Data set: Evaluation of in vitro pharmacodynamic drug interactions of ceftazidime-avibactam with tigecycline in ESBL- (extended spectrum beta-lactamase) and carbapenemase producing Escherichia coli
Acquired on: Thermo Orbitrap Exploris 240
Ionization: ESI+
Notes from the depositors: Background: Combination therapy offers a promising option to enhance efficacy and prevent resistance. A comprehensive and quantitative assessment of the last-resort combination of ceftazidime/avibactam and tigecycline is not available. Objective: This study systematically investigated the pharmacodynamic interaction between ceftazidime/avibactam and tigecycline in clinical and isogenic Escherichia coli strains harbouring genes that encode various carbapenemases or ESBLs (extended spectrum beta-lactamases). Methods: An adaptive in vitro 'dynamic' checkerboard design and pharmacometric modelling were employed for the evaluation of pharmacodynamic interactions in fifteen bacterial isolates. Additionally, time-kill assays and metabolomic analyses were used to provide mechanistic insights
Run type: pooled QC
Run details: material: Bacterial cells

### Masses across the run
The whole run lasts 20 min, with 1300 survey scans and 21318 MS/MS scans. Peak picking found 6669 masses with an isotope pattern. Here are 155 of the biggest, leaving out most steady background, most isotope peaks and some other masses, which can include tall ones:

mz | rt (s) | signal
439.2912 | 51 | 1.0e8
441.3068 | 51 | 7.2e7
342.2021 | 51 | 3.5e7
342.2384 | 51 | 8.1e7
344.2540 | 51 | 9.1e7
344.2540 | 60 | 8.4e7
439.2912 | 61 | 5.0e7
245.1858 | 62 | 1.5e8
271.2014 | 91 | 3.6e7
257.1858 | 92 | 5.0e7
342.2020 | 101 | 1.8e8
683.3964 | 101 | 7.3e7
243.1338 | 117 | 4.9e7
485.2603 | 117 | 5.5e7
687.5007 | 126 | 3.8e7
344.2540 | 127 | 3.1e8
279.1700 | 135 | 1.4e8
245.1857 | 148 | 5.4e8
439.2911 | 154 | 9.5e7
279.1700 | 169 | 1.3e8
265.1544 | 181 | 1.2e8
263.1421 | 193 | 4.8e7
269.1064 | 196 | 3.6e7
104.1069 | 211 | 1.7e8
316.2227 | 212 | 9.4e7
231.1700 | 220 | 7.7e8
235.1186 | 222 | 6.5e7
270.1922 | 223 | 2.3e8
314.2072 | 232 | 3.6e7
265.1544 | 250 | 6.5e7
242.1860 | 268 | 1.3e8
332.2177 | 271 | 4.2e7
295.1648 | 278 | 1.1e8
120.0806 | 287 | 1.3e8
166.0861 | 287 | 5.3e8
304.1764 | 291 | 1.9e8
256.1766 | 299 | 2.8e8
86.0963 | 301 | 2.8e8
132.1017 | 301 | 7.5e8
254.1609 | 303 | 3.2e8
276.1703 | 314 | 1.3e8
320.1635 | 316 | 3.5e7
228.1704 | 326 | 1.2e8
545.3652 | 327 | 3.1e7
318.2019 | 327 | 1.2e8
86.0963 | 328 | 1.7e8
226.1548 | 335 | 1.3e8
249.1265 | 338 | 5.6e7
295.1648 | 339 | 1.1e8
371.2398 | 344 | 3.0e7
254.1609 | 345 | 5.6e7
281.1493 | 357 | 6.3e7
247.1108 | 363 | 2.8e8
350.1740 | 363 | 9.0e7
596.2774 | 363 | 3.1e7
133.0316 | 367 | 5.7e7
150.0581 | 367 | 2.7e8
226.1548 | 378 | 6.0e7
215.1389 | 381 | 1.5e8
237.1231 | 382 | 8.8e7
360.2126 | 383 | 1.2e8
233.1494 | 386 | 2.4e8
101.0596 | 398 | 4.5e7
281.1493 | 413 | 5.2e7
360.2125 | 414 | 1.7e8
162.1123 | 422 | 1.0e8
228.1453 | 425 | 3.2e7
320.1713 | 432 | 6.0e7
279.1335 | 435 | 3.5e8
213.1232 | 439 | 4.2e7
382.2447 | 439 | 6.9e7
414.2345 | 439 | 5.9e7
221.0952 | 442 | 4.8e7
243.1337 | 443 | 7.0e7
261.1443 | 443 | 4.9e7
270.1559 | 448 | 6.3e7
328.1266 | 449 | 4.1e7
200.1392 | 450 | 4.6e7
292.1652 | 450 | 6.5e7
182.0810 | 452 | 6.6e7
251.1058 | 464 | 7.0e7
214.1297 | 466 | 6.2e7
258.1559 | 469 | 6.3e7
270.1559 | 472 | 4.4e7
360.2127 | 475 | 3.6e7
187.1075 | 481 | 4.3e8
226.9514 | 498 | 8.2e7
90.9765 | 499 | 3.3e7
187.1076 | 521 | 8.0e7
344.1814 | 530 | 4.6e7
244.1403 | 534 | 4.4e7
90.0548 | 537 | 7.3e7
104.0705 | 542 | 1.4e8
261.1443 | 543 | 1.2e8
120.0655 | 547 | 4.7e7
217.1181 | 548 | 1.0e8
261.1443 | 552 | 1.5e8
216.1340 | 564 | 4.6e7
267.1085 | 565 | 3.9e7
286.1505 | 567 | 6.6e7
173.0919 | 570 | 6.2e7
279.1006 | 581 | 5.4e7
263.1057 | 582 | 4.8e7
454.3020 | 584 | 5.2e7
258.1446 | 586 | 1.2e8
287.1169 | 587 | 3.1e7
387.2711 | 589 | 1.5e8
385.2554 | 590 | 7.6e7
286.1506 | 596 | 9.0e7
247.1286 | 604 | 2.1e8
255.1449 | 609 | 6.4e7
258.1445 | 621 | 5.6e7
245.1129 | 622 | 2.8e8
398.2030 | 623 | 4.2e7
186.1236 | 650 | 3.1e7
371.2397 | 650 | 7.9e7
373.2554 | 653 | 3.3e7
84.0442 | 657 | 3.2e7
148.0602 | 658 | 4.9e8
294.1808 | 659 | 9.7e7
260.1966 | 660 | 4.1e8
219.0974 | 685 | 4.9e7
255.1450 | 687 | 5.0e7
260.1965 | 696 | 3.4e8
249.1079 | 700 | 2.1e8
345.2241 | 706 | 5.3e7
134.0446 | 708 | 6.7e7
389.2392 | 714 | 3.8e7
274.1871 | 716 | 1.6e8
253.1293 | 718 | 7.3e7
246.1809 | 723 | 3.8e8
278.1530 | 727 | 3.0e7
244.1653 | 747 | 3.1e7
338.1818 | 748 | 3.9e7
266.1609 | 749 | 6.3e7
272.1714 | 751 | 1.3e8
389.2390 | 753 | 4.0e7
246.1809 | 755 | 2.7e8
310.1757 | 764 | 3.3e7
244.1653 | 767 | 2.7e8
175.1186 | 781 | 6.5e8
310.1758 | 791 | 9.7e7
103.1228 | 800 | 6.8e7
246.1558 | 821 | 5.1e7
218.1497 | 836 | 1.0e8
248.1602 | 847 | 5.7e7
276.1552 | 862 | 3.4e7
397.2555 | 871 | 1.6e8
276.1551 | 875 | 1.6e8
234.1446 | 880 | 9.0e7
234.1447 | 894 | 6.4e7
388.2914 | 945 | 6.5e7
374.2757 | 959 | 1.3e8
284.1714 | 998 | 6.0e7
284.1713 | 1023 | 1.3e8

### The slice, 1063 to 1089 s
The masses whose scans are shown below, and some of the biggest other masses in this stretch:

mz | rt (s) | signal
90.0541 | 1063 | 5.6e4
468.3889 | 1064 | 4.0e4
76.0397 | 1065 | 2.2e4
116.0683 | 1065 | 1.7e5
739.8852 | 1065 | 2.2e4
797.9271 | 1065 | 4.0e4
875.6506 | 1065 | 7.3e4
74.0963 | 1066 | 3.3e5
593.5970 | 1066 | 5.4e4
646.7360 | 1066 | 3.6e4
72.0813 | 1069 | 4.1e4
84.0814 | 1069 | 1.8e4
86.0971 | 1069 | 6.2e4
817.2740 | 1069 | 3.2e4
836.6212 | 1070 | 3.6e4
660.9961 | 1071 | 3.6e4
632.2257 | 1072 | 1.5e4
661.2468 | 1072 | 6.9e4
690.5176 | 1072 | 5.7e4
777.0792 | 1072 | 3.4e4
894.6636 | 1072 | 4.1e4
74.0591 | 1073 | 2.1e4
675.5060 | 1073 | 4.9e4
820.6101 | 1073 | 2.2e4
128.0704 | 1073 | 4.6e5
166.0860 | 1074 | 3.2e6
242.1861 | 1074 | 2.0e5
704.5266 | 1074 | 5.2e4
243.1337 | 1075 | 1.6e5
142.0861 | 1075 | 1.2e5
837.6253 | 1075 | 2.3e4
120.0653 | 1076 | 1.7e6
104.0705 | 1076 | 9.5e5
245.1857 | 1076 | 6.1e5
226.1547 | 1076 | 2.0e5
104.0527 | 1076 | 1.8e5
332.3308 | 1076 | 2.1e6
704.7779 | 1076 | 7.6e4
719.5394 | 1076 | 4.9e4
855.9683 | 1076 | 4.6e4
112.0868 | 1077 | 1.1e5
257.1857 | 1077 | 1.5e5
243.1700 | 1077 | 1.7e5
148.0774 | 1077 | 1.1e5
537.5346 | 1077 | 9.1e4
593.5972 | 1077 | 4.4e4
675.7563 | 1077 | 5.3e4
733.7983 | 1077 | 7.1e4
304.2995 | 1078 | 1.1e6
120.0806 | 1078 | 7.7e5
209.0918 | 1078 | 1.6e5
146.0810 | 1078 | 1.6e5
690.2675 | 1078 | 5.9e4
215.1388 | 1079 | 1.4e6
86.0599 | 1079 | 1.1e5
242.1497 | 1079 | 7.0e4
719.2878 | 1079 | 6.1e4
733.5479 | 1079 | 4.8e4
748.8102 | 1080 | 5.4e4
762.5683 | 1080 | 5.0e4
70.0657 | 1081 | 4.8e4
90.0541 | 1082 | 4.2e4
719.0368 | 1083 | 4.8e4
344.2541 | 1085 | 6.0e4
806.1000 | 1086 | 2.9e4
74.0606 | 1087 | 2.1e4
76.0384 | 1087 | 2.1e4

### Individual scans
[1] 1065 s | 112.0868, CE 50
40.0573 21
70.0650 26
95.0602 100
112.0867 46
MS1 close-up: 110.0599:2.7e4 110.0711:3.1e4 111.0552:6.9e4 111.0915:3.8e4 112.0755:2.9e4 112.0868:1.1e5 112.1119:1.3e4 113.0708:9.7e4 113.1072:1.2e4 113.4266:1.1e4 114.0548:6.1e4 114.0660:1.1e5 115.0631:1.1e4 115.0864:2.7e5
Likely formula C5H9N3 ([M+H]+, ion C5H10N3+). Confidence 0.83.
Peaks:
70.0650 = C4H8N+ loss of CH2N2
95.0602 = C5H7N2+ loss of NH3
112.0867 = precursor
Structure candidates for C5H9N3 [M+H]+, most likely first:
Betazole, NCCc1ccn[nH]1 34%
none of these 66%

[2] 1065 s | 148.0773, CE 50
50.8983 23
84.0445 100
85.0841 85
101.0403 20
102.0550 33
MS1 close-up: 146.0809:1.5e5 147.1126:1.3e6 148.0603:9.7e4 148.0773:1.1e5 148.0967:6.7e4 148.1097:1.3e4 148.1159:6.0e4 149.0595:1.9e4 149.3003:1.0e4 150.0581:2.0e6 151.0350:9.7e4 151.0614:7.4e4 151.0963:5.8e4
No confident match or formula. The spectrum may be mixed.

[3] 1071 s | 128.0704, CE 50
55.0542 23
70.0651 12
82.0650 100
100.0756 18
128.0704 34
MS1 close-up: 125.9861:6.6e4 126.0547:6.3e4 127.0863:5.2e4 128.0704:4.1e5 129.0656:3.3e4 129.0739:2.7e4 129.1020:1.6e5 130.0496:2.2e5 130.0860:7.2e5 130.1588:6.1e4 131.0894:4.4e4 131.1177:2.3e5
The ion is C6H10NO2+. Confidence 1.00.
Peaks:
55.0542 = C4H7+ loss of C2H3NO2
70.0651 = C4H8N+ loss of C2H2O2
82.0650 = C5H8N+ loss of CH2O2
100.0756 = C5H10NO+ loss of CO
128.0704 = precursor
Structure candidates, most likely first:
O=C(O)C1=NCCCC1 as [M+H]+ 31%
Isoguvacine, O=C(O)C1=CCNCC1 as [M+H]+ 7%
O=C(O)C1CCC(O)CN1 as [M+H-H2O]+ 4%
4-Methylene-proline, C=C1CNC(C(=O)O)C1 as [M+H]+ 4%
none of these 54%

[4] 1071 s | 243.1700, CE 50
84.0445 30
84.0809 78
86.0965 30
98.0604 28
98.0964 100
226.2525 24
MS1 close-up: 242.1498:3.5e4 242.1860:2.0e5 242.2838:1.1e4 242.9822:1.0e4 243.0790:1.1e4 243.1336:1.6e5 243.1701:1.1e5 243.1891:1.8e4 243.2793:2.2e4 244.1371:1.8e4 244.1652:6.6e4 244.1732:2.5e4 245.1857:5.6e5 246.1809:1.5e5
The ion is C12H23N2O3+. Confidence 0.96.
Peaks:
84.0445 = C4H6NO+ loss of C8H17NO2
84.0809 = C5H10N+ loss of C7H13NO3
86.0965 = C5H12N+ loss of C7H11NO3
98.0604 = C5H8NO+ loss of C7H15NO2
98.0964 = C6H12N+ loss of C6H11NO3

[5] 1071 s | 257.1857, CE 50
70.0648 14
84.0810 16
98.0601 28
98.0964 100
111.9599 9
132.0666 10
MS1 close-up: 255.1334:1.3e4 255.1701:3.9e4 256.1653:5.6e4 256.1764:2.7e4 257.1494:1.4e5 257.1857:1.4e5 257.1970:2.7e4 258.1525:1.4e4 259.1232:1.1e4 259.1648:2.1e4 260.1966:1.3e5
The ion is C13H25N2O3+. Confidence 0.97.
Peaks:
70.0648 = C4H8N+ loss of C9H17NO3
84.0810 = C5H10N+ loss of C8H15NO3
98.0601 = C5H8NO+ loss of C8H17NO2
98.0964 = C6H12N+ loss of C7H13NO3

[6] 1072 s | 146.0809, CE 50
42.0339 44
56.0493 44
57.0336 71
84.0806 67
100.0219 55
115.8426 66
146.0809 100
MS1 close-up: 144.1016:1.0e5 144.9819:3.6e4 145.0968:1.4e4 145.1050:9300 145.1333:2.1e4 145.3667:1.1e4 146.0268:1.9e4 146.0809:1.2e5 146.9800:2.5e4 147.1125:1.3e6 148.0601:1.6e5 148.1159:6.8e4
The ion is C6H12NO3+. Confidence 0.99.
Peaks:
42.0339 = C2H4N+ loss of C4H8O3
56.0493 = C3H6N+ loss of C3H6O3
57.0336 = C3H5O+ loss of C3H7NO2
84.0806 = C5H10N+ loss of CH2O3
146.0809 = precursor

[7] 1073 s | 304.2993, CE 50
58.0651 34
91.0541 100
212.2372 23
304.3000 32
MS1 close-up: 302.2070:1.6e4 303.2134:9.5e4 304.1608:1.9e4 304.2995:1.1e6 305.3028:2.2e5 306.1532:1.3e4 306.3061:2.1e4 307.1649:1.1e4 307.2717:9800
[M]+ of C21H38N: Benzododecinium, CCCCCCCCCCCC[N+](C)(C)Cc1ccccc1, or an isomer much like it. Confidence 0.97. Class: Benzene and substituted derivatives.
Peaks:
58.0651 = C3H8N+
91.0541 = C7H7+
212.2372 = C14H30N+ loss of C7H8
304.3000 = precursor

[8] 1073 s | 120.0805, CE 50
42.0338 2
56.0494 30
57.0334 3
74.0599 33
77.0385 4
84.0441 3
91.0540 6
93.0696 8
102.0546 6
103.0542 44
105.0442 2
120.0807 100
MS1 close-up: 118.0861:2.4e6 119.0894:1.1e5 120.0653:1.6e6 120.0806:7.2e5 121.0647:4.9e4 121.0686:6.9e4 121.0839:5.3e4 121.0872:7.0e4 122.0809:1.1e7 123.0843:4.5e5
The ion is C8H10N+. May be an in-source fragment. Confidence 1.00.
Peaks:
42.0338 = C2H4N+ loss of C6H6
56.0494 = C3H6N+ loss of C5H4
77.0385 = C6H5+ loss of C2H5N
91.0540 = C7H7+ loss of CH3N
93.0696 = C7H9+ loss of HCN
103.0542 = C8H7+ loss of NH3
120.0807 = precursor

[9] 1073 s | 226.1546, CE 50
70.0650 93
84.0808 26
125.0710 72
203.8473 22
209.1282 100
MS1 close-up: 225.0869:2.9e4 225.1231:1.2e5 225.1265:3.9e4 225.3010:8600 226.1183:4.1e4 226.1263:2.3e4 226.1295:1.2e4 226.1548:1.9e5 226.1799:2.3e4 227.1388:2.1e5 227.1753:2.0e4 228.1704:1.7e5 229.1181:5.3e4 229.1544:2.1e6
Likely formula C11H19N3O2 ([M+H]+, ion C11H20N3O2+). Confidence 0.81. Class: Carboxylic acids and derivatives.
Peaks:
70.0650 = C4H8N+ loss of C7H12N2O2
84.0808 = C5H10N+ loss of C6H10N2O2
125.0710 = C6H9N2O+ loss of C5H11NO
209.1282 = C11H17N2O2+ loss of NH3

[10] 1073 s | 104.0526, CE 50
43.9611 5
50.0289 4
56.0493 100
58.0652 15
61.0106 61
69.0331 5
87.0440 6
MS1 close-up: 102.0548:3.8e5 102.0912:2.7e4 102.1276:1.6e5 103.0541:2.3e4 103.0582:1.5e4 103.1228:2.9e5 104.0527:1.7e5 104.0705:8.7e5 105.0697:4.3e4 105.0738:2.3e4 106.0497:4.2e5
The ion is C4H10NS+. May be an in-source fragment. Confidence 1.00.
Peaks:
56.0493 = C3H6N+ loss of CH4S
58.0652 = C3H8N+ loss of CH2S
61.0106 = C2H5S+ loss of C2H5N

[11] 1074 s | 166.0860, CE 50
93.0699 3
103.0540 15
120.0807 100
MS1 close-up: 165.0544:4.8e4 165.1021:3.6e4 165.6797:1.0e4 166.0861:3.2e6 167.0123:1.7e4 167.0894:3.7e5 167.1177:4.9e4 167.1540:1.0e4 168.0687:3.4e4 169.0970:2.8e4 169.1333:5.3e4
[M+H]+ of Phenylalanine (C9H11NO2); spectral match. NC(Cc1ccccc1)C(=O)O. (Carboxylic acids and derivatives).
Peaks:
93.0699 = C7H9+ loss of C2H3NO2
103.0540 = C8H7+ loss of CH5NO2
120.0807 = C8H10N+ loss of CH2O2

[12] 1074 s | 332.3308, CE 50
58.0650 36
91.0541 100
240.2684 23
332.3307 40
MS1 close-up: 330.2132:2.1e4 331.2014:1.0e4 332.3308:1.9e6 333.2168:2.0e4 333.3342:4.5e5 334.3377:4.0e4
[M]+ of C23H42N: Benzyl-dimethyl-tetradecylammonium, CCCCCCCCCCCCCC[N+](C)(C)Cc1ccccc1, or an isomer much like it. Confidence 0.97. Class: Benzene and substituted derivatives.
Peaks:
58.0650 = C3H8N+
91.0541 = C7H7+
240.2684 = C16H34N+ loss of C7H8
332.3307 = precursor

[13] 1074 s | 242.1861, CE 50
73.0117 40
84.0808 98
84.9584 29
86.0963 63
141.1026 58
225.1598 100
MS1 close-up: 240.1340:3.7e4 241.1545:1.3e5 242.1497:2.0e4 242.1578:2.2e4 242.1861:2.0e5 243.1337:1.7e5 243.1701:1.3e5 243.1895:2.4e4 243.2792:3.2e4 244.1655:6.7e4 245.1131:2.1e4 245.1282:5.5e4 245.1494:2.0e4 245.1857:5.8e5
The ion is C12H24N3O2+. Confidence 1.00.
Peaks:
84.0808 = C5H10N+ loss of C7H14N2O2
86.0963 = C5H12N+ loss of C7H12N2O2
141.1026 = C7H13N2O+ loss of C5H11NO
225.1598 = C12H21N2O2+ loss of NH3

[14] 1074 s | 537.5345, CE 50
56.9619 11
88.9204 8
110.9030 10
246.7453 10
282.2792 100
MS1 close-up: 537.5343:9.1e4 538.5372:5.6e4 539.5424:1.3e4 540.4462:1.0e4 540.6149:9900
The ion is C34H69N2O2+. Confidence 0.91. Class: Fatty Acyls.
Peaks:
282.2792 = C18H36NO+
Structure candidates for C34H68N2O2 [M+H]+, most likely first:
N-[2-(hexadecanoylamino)ethyl]hexadecanamide, CCCCCCCCCCCCCCCC(=O)NCCNC(=O)CCCCCCCCCCCCCCC 39%
CCCCCCCCCCC(=O)N(CCC(C)C)CCN(CCC(C)C)C(=O)CCCCCCCCCC 3%
2-hexyl-N-[2-(2-hexyldecanoylamino)ethyl]decanamide, CCCCCCCCC(CCCCCC)C(=O)NCCNC(=O)C(CCCCCC)CCCCCCCC 3%
none of these 55%

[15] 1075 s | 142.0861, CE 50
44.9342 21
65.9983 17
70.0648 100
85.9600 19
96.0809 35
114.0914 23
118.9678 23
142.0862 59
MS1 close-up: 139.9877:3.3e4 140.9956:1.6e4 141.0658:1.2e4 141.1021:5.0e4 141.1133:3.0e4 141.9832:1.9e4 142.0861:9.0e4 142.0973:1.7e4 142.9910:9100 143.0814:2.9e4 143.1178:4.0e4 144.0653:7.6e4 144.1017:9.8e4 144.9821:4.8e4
The ion is C7H12NO2+. Confidence 1.00.
Peaks:
65.9983 = C3NO+
70.0648 = C4H8N+ loss of C3H4O2
96.0809 = C6H10N+ loss of CH2O2
114.0914 = C6H12NO+ loss of CO
142.0862 = precursor
Structure candidates for C7H11NO2 [M+H]+, most likely first:
CC1OC(=O)C2CCCN12 17%
none of these 83%

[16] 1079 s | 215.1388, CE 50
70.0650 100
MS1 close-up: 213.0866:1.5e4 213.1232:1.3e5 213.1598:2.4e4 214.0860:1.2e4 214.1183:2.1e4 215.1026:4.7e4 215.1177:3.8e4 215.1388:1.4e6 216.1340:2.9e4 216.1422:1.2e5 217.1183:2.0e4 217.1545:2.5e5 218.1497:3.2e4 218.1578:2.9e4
Likely H-Pro-Val-OH, CC(C)C(NC(=O)C1CCCN1)C(=O)O or a close isomer (C10H18N2O3, [M+H]+). Confidence 0.77. Class: Carboxylic acids and derivatives.
Peaks:
70.0650 = C4H8N+ loss of C6H11NO3

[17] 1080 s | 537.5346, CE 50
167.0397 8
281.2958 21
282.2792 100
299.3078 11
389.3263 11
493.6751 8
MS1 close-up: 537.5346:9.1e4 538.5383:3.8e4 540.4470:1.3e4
Likely formula C34H68N2O2 ([M+H]+, ion C34H69N2O2+). Confidence 0.97. Class: Fatty Acyls.
Peaks:
281.2958 = C18H37N2+
282.2792 = C18H36NO+
Structure candidates for C34H68N2O2 [M+H]+, most likely first:
N-[2-(hexadecanoylamino)ethyl]hexadecanamide, CCCCCCCCCCCCCCCC(=O)NCCNC(=O)CCCCCCCCCCCCCCC 55%
2-hexyl-N-[2-(2-hexyldecanoylamino)ethyl]decanamide, CCCCCCCCC(CCCCCC)C(=O)NCCNC(=O)C(CCCCCC)CCCCCCCC 4%
none of these 41%

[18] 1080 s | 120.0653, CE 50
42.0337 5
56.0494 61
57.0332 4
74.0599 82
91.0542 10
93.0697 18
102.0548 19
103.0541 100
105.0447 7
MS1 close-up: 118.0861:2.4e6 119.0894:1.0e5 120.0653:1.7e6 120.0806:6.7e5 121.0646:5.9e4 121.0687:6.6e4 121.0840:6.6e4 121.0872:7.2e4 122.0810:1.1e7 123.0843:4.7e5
The ion is C4H10NO3+. Confidence 1.00. Class: Carboxylic acids and derivatives.
Peaks:
42.0337 = C2H4N+ loss of C2H6O3
56.0494 = C3H6N+ loss of CH2O2 + H2O
74.0599 = C3H8NO+ loss of CH2O2
102.0548 = C4H8NO2+ loss of H2O

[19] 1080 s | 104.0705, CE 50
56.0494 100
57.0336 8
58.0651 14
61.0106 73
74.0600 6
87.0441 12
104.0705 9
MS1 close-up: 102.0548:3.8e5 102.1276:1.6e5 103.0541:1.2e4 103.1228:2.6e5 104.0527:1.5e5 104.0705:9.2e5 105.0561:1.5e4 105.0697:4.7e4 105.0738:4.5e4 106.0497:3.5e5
Likely formula C4H9NO2 ([M+H]+, ion C4H10NO2+). Confidence 0.86.
Peaks:
56.0494 = C3H6N+ loss of CH4O2
57.0336 = C3H5O+ loss of CH5NO
58.0651 = C3H8N+ loss of CH2O2
74.0600 = C3H8NO+ loss of CH2O
87.0441 = C4H7O2+ loss of NH3
104.0705 = precursor
Structure candidates for C4H9NO2 [M+H]+, most likely first:
(3-aminooxetan-3-yl)methanol, NC1(CO)COC1 11%
none of these 89%

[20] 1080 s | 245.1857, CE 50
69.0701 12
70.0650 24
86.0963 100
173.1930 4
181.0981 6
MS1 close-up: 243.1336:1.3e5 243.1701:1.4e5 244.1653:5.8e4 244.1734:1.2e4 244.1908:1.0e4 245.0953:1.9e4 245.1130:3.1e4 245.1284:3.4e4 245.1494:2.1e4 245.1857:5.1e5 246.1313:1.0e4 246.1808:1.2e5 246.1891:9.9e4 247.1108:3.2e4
[M+H]+ of C12H24N2O3; a weak lead is H-Leu-Ile-OH, CCC(C)C(NC(=O)C(N)CC(C)C)C(=O)O or something close to it. Confidence 0.58. Class: Carboxylic acids and derivatives.
Peaks:
69.0701 = C5H9+ loss of C7H16N2O3
70.0650 = C4H8N+ loss of C8H17NO3
86.0963 = C5H12N+ loss of C7H13NO3

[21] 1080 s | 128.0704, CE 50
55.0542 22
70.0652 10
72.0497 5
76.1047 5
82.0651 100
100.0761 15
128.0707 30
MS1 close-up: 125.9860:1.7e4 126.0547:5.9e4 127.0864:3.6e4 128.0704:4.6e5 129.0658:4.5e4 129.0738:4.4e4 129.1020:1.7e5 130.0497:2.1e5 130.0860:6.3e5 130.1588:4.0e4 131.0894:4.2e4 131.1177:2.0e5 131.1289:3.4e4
The ion is C6H10NO2+. Confidence 1.00.
Peaks:
55.0542 = C4H7+ loss of C2H3NO2
70.0652 = C4H8N+ loss of C2H2O2
82.0651 = C5H8N+ loss of CH2O2
100.0761 = C5H10NO+ loss of CO
128.0707 = precursor

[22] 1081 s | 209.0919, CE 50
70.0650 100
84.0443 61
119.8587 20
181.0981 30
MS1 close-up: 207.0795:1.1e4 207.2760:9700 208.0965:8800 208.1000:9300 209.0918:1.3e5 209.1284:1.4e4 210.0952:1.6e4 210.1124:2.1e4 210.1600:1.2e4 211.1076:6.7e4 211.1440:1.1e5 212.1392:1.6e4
The ion is C10H13N2O3+. Confidence 1.00. Class: Carboxylic acids and derivatives.
Peaks:
70.0650 = C4H8N+ loss of C6H5NO3
84.0443 = C4H6NO+ loss of C6H7NO2
Structure candidates, most likely first:
1,7-diazatricyclo[7.3.0.03,7]dodecane-2,6,8-trione, O=C1C2CCC(=O)N2C(=O)C2CCCN12 as [M+H]+ 21%
Cyclo(Pro-Glu), O=C(O)CCC1NC(=O)C2CCCN2C1=O as [M+H-H2O]+ 10%
PyroGlu-Pro, O=C1CCC(C(=O)N2CCCC2C(=O)O)N1 as [M+H-H2O]+ 6%
none of these 63%

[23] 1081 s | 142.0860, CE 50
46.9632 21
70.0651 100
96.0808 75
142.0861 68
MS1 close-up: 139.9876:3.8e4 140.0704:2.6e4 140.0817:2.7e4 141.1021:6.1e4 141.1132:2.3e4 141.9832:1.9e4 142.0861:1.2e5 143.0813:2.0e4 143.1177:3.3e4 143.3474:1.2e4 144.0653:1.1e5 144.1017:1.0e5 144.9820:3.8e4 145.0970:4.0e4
Likely formula C7H11NO2 ([M+H]+, ion C7H12NO2+). Confidence 0.76.
Peaks:
70.0651 = C4H8N+ loss of C3H4O2
96.0808 = C6H10N+ loss of CH2O2
142.0861 = precursor
Structure candidates for C7H11NO2 [M+H]+, most likely first:
CC1OC(=O)C2CCCN12 7%
1,4-dimethyl-2,3-dihydropyrrole-2-carboxylic acid, CC1=CN(C)C(C(=O)O)C1 3%
none of these 90%

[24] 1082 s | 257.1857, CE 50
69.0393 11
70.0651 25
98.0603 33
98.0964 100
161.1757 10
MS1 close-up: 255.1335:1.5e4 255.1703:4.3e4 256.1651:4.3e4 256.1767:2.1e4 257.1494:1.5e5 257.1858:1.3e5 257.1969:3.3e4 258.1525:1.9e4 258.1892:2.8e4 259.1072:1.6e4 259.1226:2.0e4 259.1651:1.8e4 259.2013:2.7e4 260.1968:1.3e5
The ion is C13H25N2O3+. Confidence 0.97.
Peaks:
70.0651 = C4H8N+ loss of C9H17NO3
98.0603 = C5H8NO+ loss of C8H17NO2
98.0964 = C6H12N+ loss of C7H13NO3

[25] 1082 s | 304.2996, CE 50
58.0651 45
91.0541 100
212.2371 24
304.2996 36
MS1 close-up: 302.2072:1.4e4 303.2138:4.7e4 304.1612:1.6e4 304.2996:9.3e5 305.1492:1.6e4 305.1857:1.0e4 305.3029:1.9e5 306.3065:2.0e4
[M]+ of C21H38N: Benzododecinium, CCCCCCCCCCCC[N+](C)(C)Cc1ccccc1, or an isomer much like it. Confidence 0.97. Class: Benzene and substituted derivatives.
Peaks:
58.0651 = C3H8N+
91.0541 = C7H7+
212.2371 = C14H30N+ loss of C7H8
304.2996 = precursor

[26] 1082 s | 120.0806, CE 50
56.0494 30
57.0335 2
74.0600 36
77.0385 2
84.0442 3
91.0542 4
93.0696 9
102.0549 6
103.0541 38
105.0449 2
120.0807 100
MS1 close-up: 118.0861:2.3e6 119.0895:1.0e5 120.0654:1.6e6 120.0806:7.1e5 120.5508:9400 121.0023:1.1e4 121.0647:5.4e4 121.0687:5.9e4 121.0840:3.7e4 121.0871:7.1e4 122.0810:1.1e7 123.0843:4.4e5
The ion is C8H10N+. May be an in-source fragment. Confidence 1.00.
Peaks:
56.0494 = C3H6N+ loss of C5H4
77.0385 = C6H5+ loss of C2H5N
91.0542 = C7H7+ loss of CH3N
93.0696 = C7H9+ loss of HCN
103.0541 = C8H7+ loss of NH3
120.0807 = precursor

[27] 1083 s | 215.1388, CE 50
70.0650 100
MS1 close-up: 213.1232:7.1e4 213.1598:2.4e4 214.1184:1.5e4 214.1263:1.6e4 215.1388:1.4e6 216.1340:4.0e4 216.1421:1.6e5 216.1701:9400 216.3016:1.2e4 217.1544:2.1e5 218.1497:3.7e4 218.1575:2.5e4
Likely H-Pro-Val-OH, CC(C)C(NC(=O)C1CCCN1)C(=O)O or a close isomer (C10H18N2O3, [M+H]+). Confidence 0.77. Class: Carboxylic acids and derivatives.
Peaks:
70.0650 = C4H8N+ loss of C6H11NO3

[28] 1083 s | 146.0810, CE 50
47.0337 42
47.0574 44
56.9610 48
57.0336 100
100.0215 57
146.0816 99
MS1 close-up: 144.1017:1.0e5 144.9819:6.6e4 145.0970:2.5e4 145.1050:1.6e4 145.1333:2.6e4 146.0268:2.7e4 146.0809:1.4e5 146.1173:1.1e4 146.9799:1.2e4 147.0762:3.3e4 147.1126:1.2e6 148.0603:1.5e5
The ion is C6H12NO3+.

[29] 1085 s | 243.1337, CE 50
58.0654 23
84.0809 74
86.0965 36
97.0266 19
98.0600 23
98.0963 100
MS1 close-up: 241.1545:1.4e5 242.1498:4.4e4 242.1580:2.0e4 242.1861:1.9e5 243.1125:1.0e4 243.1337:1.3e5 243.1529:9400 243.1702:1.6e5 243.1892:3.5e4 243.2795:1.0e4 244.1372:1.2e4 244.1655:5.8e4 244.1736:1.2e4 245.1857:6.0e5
Best ion formula, uncertain: C11H19N2O4+. Confidence 0.88. The spectrum may be mixed.
Peaks:
58.0654 = C3H8N+ loss of C8H11NO4
84.0809 = C5H10N+ loss of C6H9NO4
86.0965 = C5H12N+ loss of C6H7NO4
98.0600 = C5H8NO+ loss of C6H11NO3
98.0963 = C6H12N+ loss of C5H7NO4

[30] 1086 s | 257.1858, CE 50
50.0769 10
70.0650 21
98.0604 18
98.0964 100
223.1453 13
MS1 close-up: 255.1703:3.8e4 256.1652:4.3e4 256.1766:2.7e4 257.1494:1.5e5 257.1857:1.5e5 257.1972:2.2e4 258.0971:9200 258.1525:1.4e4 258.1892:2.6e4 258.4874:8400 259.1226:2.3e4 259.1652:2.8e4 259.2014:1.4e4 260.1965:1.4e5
Best ion formula, uncertain: C13H25N2O3+. Confidence 0.57. The spectrum may be mixed.
Peaks:
70.0650 = C4H8N+ loss of C9H17NO3
98.0604 = C5H8NO+ loss of C8H17NO2
98.0964 = C6H12N+ loss of C7H13NO3

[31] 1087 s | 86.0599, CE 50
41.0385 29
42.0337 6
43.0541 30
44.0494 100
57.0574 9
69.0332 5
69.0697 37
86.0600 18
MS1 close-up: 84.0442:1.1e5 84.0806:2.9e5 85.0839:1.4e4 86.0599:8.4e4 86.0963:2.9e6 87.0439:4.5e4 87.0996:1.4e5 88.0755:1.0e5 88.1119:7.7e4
Likely formula C4H7NO ([M+H]+, ion C4H8NO+). Confidence 0.90. The spectrum may be mixed.
Peaks:
41.0385 = C3H5+ loss of CH3NO
42.0337 = C2H4N+ loss of C2H4O
43.0541 = C3H7+ loss of HNCO
44.0494 = C2H6N+ loss of C2H2O
69.0332 = C4H5O+ loss of NH3
86.0600 = precursor
Structure candidates for C4H7NO [M+H]+, most likely first:
pyrrolidin-3-one, O=C1CCNC1 10%
2-methylazetidin-3-one, CC1NCC1=O 3%
none of these 87%

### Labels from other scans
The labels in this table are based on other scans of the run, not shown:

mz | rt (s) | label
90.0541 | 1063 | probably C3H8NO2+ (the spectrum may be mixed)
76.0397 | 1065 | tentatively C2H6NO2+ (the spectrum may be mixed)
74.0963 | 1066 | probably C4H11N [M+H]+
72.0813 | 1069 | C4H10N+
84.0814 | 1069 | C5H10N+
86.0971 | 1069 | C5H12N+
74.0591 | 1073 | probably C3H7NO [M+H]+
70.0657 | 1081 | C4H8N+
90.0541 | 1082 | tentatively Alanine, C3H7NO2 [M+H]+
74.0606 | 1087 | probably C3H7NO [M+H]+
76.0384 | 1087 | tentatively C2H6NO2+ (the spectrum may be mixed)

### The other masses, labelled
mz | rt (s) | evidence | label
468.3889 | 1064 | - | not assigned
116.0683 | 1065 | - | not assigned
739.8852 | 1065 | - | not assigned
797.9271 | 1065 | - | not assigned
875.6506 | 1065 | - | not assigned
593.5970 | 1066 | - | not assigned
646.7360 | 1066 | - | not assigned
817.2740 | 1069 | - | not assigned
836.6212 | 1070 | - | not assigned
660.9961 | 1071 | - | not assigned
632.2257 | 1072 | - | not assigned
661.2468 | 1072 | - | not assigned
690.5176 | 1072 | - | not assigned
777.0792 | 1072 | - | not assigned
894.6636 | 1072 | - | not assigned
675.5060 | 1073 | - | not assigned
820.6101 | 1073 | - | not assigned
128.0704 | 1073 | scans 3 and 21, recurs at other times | C6H10NO2+ (perhaps background, or a peak's tail)
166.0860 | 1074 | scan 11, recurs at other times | putatively Phenylalanine, C9H11NO2 [M+H]+ (perhaps background, or a peak's tail)
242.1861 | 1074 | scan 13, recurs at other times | C12H24N3O2+ (perhaps background, or a peak's tail)
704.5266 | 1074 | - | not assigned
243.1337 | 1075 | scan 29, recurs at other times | tentatively C11H19N2O4+ (the spectrum may be mixed) (perhaps background, or a peak's tail)
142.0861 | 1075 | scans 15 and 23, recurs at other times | probably C7H11NO2 [M+H]+ (perhaps background, or a peak's tail)
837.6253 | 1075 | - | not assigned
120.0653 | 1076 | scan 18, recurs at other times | C4H10NO3+ (perhaps background, or a peak's tail)
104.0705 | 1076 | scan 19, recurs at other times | probably C4H9NO2 [M+H]+ (perhaps background, or a peak's tail)
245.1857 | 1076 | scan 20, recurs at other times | tentatively H-Leu-Ile-OH or an isomer, C12H24N2O3 [M+H]+ (perhaps background, or a peak's tail)
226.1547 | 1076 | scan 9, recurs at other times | probably C11H19N3O2 [M+H]+ (perhaps background, or a peak's tail)
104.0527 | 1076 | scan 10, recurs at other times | C4H10NS+ (perhaps background, or a peak's tail)
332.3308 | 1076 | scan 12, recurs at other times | Benzyl-dimethyl-tetradecylammonium or an isomer, C23H42N [M]+, usually a lab contaminant (perhaps background, or a peak's tail)
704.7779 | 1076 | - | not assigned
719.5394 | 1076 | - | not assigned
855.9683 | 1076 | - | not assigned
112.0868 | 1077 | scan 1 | probably C5H9N3 [M+H]+
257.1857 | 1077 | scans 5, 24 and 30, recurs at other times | C13H25N2O3+ (perhaps background, or a peak's tail)
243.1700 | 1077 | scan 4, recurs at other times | C12H23N2O3+ (perhaps background, or a peak's tail)
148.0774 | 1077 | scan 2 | not assigned
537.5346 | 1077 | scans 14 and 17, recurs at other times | probably C34H68N2O2 [M+H]+ (perhaps background, or a peak's tail)
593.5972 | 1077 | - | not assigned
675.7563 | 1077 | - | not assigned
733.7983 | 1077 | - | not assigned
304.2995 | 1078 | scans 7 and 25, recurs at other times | Benzododecinium or an isomer, C21H38N [M]+, usually a lab contaminant (perhaps background, or a peak's tail)
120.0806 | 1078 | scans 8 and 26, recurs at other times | C8H10N+ (perhaps background, or a peak's tail)
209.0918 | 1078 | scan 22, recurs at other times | C10H13N2O3+ (perhaps background, or a peak's tail)
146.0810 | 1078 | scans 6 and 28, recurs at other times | C6H12NO3+ (perhaps background, or a peak's tail)
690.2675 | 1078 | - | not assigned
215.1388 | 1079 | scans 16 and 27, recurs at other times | likely H-Pro-Val-OH or an isomer, C10H18N2O3 [M+H]+ (perhaps background, or a peak's tail)
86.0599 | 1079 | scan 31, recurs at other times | probably C4H7NO [M+H]+ (the spectrum may be mixed) (perhaps background, or a peak's tail)
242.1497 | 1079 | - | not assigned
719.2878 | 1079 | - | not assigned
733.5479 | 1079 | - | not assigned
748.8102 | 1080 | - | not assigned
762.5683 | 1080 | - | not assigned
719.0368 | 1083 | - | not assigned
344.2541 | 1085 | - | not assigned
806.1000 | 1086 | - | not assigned